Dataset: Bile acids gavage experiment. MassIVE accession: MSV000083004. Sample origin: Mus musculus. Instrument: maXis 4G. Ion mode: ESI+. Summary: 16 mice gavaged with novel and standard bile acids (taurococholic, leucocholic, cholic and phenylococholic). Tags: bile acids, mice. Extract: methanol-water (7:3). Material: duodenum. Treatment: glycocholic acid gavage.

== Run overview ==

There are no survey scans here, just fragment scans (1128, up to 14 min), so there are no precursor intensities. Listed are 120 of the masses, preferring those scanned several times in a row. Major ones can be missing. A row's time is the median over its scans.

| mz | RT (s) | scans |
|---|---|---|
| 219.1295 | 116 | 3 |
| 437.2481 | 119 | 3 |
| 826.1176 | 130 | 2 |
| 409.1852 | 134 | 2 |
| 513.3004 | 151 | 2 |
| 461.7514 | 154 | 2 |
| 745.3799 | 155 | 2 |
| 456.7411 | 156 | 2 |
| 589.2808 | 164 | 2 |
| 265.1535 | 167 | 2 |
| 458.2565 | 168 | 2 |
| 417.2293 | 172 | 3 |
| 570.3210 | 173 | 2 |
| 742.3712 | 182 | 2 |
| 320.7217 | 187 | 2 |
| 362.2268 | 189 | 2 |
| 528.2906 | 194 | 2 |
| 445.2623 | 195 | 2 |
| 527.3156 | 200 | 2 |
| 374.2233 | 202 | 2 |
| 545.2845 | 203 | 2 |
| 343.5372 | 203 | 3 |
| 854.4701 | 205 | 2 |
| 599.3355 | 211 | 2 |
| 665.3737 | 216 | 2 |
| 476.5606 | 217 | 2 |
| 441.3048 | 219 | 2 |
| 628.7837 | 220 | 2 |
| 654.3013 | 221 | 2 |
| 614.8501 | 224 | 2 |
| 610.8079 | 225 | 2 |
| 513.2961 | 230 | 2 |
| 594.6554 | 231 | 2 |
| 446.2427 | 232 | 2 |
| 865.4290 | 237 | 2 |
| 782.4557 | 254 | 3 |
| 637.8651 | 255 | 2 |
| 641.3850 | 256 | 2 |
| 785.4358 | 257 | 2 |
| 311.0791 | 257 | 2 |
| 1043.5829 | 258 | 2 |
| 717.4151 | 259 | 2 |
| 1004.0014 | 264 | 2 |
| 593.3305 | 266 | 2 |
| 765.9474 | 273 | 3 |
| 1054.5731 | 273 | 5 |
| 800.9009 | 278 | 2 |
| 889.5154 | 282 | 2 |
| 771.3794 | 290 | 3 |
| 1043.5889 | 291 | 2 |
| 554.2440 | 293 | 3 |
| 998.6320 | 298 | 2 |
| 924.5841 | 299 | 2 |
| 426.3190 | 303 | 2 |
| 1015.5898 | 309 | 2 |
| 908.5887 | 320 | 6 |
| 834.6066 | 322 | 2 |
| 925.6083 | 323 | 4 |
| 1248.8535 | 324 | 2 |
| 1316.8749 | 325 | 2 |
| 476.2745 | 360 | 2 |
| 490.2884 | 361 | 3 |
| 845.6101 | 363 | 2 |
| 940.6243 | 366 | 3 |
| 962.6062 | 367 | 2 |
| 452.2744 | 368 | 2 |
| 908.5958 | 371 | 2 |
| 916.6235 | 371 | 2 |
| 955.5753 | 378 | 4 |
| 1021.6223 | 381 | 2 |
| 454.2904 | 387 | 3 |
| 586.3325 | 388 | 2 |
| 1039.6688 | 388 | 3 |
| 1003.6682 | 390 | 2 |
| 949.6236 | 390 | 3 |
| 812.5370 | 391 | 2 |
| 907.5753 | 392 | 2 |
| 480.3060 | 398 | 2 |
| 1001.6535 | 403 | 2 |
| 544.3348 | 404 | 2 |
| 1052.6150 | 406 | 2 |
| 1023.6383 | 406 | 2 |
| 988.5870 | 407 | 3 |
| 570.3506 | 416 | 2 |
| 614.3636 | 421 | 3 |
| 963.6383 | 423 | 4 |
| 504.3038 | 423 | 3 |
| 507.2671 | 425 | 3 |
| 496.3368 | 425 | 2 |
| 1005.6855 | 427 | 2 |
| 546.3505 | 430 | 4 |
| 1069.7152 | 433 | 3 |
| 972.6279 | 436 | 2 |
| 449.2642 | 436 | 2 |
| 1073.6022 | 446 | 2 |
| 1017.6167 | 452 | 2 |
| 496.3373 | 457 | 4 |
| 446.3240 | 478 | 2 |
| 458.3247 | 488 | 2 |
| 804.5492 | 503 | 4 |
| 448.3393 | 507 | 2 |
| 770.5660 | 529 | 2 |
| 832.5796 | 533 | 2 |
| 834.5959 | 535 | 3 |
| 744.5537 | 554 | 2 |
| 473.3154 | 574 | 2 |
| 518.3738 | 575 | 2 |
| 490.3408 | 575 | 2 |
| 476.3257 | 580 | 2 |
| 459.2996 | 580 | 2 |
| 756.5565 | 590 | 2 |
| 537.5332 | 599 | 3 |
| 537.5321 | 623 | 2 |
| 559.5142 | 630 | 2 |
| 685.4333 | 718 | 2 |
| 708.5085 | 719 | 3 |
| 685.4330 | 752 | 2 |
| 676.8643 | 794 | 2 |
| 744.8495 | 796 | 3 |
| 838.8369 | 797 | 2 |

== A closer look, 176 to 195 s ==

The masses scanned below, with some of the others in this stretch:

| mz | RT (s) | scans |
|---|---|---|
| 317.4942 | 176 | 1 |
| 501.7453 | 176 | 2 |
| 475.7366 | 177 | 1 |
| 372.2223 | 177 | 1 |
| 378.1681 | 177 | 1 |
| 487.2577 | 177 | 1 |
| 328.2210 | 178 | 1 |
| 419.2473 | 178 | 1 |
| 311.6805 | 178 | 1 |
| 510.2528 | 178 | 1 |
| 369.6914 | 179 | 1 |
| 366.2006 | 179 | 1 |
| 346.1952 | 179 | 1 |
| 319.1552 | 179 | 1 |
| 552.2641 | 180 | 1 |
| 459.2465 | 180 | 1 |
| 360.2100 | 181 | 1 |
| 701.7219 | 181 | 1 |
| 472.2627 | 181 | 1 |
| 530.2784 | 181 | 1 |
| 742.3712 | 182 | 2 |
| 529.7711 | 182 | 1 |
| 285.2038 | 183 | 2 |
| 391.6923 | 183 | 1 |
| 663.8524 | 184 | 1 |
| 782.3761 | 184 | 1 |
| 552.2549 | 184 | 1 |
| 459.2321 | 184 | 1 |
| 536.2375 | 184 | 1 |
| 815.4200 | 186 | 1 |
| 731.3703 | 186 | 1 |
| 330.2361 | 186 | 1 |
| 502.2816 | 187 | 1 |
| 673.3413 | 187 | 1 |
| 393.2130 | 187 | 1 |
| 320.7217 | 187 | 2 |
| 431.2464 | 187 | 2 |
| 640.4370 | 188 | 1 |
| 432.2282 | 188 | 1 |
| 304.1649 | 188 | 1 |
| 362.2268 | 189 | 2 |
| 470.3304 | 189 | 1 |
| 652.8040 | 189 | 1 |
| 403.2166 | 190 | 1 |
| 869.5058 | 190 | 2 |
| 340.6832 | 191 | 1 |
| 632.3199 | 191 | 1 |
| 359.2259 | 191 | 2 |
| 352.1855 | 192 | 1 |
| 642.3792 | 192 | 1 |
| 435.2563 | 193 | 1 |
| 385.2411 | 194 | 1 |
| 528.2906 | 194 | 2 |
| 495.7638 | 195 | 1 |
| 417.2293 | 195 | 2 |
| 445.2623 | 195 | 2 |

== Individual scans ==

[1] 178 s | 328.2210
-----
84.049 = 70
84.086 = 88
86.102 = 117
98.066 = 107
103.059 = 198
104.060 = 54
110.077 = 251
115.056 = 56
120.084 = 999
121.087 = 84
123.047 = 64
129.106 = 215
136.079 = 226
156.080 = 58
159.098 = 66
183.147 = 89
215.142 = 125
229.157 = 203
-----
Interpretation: Best ion formula, uncertain: C16H30N3O4+. A better scan would help confirm this. Some main peaks are unassigned, so the spectrum may be mixed.

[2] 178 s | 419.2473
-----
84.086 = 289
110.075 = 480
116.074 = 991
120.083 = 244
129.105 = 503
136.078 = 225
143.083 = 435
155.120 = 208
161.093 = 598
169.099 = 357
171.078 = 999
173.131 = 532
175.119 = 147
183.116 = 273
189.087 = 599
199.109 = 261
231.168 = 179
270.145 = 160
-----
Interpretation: The ion is C18H35N4O7+. A better scan would help confirm this.

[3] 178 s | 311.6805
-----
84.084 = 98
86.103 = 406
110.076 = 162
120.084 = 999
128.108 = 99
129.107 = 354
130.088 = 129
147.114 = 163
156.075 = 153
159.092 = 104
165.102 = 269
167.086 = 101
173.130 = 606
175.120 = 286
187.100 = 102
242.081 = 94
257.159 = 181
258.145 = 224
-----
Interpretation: Not annotated.

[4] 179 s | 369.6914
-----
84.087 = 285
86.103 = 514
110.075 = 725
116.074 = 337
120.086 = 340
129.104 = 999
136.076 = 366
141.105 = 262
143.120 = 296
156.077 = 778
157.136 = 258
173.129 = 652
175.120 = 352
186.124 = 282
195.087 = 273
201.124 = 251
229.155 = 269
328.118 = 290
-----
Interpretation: Small ions: 156.077 C6H10N3O2+, 136.076 C8H10NO+.

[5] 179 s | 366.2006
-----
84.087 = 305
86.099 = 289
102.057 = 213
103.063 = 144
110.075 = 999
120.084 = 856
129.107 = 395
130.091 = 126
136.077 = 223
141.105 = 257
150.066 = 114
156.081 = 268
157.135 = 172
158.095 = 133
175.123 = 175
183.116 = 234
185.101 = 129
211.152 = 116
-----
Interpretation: Best ion formula, uncertain: C18H28N3O5+. A better scan would help confirm this. Some main peaks are unassigned, so the spectrum may be mixed.

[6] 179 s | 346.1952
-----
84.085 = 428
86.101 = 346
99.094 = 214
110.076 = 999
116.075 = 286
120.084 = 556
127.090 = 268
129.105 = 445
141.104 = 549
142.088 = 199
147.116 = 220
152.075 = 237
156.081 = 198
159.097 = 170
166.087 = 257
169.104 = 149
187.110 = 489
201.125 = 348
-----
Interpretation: The ion is C15H28N3O6+. A better scan would help confirm this. Some main peaks are unassigned, so the spectrum may be mixed.

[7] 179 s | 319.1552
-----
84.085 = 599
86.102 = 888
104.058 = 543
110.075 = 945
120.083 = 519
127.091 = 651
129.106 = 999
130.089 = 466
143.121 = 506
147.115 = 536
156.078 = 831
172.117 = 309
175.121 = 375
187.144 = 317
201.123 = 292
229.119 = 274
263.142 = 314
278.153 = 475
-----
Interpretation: Unassigned.

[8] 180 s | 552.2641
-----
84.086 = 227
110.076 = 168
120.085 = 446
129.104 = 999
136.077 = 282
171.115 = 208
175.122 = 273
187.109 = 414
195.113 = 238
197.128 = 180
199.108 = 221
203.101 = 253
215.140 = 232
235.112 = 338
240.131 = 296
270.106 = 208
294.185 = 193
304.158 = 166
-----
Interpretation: Not annotated.

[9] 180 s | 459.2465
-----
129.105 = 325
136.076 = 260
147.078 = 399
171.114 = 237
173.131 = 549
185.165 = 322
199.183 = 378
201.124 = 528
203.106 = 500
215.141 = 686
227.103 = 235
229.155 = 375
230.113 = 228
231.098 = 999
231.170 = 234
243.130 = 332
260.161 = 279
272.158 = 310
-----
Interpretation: Best ion formula, uncertain: C25H35N2O6+.

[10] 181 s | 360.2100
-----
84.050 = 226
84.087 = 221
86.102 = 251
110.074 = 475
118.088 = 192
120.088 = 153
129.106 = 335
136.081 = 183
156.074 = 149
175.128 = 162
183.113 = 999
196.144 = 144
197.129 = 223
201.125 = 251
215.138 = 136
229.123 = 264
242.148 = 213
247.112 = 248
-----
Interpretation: Best ion formula, uncertain: C16H30N3O6+. A better scan would help confirm this.

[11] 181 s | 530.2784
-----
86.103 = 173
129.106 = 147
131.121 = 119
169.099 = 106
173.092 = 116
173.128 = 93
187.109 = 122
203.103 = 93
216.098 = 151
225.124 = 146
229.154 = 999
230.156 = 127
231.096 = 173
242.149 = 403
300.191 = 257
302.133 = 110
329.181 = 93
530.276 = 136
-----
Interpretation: C23H40N5O9+; most likely C23H39N5O9 as [M+H]+. No structure assigned. A better scan would help confirm this. Estimated probability 0.84.
Annotated peaks: 329.181: C13H29O9+; 231.096: C7H13N5O4+•; 225.124: C11H17N2O3+; 216.098: C8H14N3O4+; 203.103: C8H15N2O4+; 187.109: C8H15N2O3+; 173.092: C7H13N2O3+

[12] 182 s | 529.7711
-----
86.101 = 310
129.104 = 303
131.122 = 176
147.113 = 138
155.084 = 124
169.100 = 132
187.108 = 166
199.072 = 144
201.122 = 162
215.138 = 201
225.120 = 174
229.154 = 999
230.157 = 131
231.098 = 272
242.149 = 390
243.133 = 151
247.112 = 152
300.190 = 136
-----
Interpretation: Small ions: 147.113 C6H15N2O2+.

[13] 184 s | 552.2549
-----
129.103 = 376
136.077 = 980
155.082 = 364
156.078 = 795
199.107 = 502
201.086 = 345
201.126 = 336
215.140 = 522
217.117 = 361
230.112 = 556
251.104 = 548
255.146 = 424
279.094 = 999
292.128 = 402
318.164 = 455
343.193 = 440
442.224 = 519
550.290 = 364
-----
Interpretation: Small ions: 155.082 C7H11N2O2+.

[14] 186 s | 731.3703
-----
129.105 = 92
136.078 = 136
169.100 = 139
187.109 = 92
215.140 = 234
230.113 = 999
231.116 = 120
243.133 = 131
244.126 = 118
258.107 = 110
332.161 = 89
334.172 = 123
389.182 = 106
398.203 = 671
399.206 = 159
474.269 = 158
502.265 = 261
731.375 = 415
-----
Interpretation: Best ion formula, uncertain: C34H51N8O10+. Estimated probability 0.65.
Annotated peaks: 731.375: C34H51N8O10+ precursor; 389.182: C18H29O9+; 244.126: C5H18N5O6+; 230.113: C7H14N6O3+•; 215.140: C10H19N2O3+; 187.109: C8H15N2O3+

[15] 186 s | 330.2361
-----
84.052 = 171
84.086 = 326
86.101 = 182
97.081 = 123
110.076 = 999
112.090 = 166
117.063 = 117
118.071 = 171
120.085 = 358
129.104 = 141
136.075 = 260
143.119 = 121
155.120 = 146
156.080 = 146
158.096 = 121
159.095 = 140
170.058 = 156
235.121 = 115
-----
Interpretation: Not annotated.

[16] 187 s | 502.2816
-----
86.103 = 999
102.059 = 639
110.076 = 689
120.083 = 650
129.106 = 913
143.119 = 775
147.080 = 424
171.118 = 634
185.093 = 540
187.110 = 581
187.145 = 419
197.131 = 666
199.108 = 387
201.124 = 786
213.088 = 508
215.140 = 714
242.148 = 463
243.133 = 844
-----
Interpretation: Small ions: 171.118 C13H15+.

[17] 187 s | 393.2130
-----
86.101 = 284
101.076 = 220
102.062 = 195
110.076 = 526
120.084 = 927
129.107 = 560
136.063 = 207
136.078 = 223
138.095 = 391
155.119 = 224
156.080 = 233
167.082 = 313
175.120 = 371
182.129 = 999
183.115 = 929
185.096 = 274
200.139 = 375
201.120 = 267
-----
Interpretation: Small ions: 167.082 C8H11N2O2+.

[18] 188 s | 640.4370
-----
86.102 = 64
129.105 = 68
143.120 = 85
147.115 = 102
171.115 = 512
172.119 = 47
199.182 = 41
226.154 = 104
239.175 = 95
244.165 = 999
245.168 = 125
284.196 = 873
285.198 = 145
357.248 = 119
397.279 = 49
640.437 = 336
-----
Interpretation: C31H58N7O7+; most likely C31H57N7O7 as [M+H]+. No structure assigned. Estimated probability 0.88.
Annotated peaks: 640.437: C31H58N7O7+ precursor; 397.279: C15H37N6O6+; 357.248: C12H33N6O6+; 284.196: C12H24N6O2+•; 226.154: C9H18N6O+•; 199.182: C11H23N2O+

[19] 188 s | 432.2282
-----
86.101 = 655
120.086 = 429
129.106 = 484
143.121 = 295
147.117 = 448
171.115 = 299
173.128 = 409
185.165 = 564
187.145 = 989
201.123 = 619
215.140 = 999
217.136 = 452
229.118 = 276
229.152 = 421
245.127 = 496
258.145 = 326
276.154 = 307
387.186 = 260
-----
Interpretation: Mass differences fit C8H13NO5 to 229.152. Small ions: 147.117 C11H15+.

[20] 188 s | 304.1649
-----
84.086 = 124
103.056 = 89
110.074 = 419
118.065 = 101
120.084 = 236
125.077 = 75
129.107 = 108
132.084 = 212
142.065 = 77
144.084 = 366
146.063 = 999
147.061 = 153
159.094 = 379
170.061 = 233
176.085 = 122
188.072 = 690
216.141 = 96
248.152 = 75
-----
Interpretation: Best ion formula, uncertain: C16H22N3O3+. Some main peaks are unassigned, so the spectrum may be mixed.

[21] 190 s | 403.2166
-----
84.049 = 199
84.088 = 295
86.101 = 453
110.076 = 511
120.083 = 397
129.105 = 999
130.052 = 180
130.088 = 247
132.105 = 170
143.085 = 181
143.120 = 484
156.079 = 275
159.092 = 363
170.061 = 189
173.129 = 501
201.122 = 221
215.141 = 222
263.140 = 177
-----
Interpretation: Small ions: 173.129 C8H17N2O2+, 159.092 C10H11N2+.

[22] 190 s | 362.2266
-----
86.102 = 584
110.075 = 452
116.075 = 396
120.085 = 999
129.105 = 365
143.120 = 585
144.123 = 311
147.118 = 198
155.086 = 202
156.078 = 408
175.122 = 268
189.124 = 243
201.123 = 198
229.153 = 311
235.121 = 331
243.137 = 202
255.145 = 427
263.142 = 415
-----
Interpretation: Small ions: 155.086 C12H11+, 147.118 C11H15+.

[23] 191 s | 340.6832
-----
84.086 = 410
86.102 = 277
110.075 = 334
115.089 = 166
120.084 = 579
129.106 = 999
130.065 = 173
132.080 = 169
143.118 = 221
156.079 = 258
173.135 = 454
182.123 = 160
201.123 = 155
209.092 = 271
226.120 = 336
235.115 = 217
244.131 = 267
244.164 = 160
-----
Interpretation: Small ions: 130.065 C9H8N+.

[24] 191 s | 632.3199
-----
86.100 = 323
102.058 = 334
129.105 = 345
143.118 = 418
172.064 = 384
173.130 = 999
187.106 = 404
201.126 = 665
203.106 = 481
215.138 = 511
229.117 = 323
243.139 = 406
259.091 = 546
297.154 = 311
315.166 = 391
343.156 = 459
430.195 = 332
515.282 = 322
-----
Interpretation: Small ions: 173.130 C8H17N2O2+, 143.118 C7H15N2O+.

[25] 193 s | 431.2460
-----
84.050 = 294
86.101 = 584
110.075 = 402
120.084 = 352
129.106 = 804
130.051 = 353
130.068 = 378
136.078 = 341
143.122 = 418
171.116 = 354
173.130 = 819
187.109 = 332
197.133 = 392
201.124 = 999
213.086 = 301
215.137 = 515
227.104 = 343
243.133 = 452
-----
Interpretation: Best ion formula, uncertain: C19H35N4O7+. A better scan would help confirm this.

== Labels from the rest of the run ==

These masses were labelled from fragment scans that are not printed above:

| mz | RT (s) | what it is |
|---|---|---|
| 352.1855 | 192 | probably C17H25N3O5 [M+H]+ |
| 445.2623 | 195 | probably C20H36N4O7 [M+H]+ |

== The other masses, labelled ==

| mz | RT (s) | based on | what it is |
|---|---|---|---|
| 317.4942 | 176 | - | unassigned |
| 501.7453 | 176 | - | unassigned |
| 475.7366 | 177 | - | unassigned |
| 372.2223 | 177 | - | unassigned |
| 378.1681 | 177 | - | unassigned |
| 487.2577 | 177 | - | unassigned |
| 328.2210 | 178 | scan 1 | tentatively C16H30N3O4+ (the spectrum may be mixed) |
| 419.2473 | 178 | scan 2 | probably C18H35N4O7+ |
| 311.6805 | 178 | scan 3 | unassigned |
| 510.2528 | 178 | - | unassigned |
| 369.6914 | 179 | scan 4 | unassigned |
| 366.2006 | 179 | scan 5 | tentatively C18H28N3O5+ (the spectrum may be mixed) |
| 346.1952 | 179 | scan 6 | probably C15H28N3O6+ (the spectrum may be mixed) |
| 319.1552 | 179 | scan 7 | unassigned |
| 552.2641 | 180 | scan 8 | unassigned |
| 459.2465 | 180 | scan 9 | tentatively C25H35N2O6+ |
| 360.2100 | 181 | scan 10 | tentatively C16H30N3O6+ |
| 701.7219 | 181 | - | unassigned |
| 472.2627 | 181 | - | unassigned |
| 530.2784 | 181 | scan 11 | probably C23H39N5O9 [M+H]+ |
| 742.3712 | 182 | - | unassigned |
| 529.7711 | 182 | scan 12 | unassigned |
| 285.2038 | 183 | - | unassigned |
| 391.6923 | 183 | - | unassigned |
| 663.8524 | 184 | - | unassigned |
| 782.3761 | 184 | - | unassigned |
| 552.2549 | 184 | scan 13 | unassigned |
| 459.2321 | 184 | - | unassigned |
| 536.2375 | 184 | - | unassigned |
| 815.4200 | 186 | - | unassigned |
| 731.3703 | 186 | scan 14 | tentatively C34H51N8O10+ |
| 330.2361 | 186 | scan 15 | unassigned |
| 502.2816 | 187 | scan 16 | unassigned |
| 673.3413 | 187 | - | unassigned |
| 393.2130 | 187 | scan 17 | unassigned |
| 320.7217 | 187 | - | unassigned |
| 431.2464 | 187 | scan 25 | tentatively C19H35N4O7+ |
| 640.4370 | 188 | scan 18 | probably C31H57N7O7 [M+H]+ |
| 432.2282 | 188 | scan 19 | unassigned |
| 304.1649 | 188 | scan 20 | tentatively C16H22N3O3+ (the spectrum may be mixed) |
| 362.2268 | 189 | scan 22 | unassigned |
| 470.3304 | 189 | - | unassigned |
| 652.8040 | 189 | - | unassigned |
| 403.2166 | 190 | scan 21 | unassigned |
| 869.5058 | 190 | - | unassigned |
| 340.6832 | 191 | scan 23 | unassigned |
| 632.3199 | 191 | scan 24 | unassigned |
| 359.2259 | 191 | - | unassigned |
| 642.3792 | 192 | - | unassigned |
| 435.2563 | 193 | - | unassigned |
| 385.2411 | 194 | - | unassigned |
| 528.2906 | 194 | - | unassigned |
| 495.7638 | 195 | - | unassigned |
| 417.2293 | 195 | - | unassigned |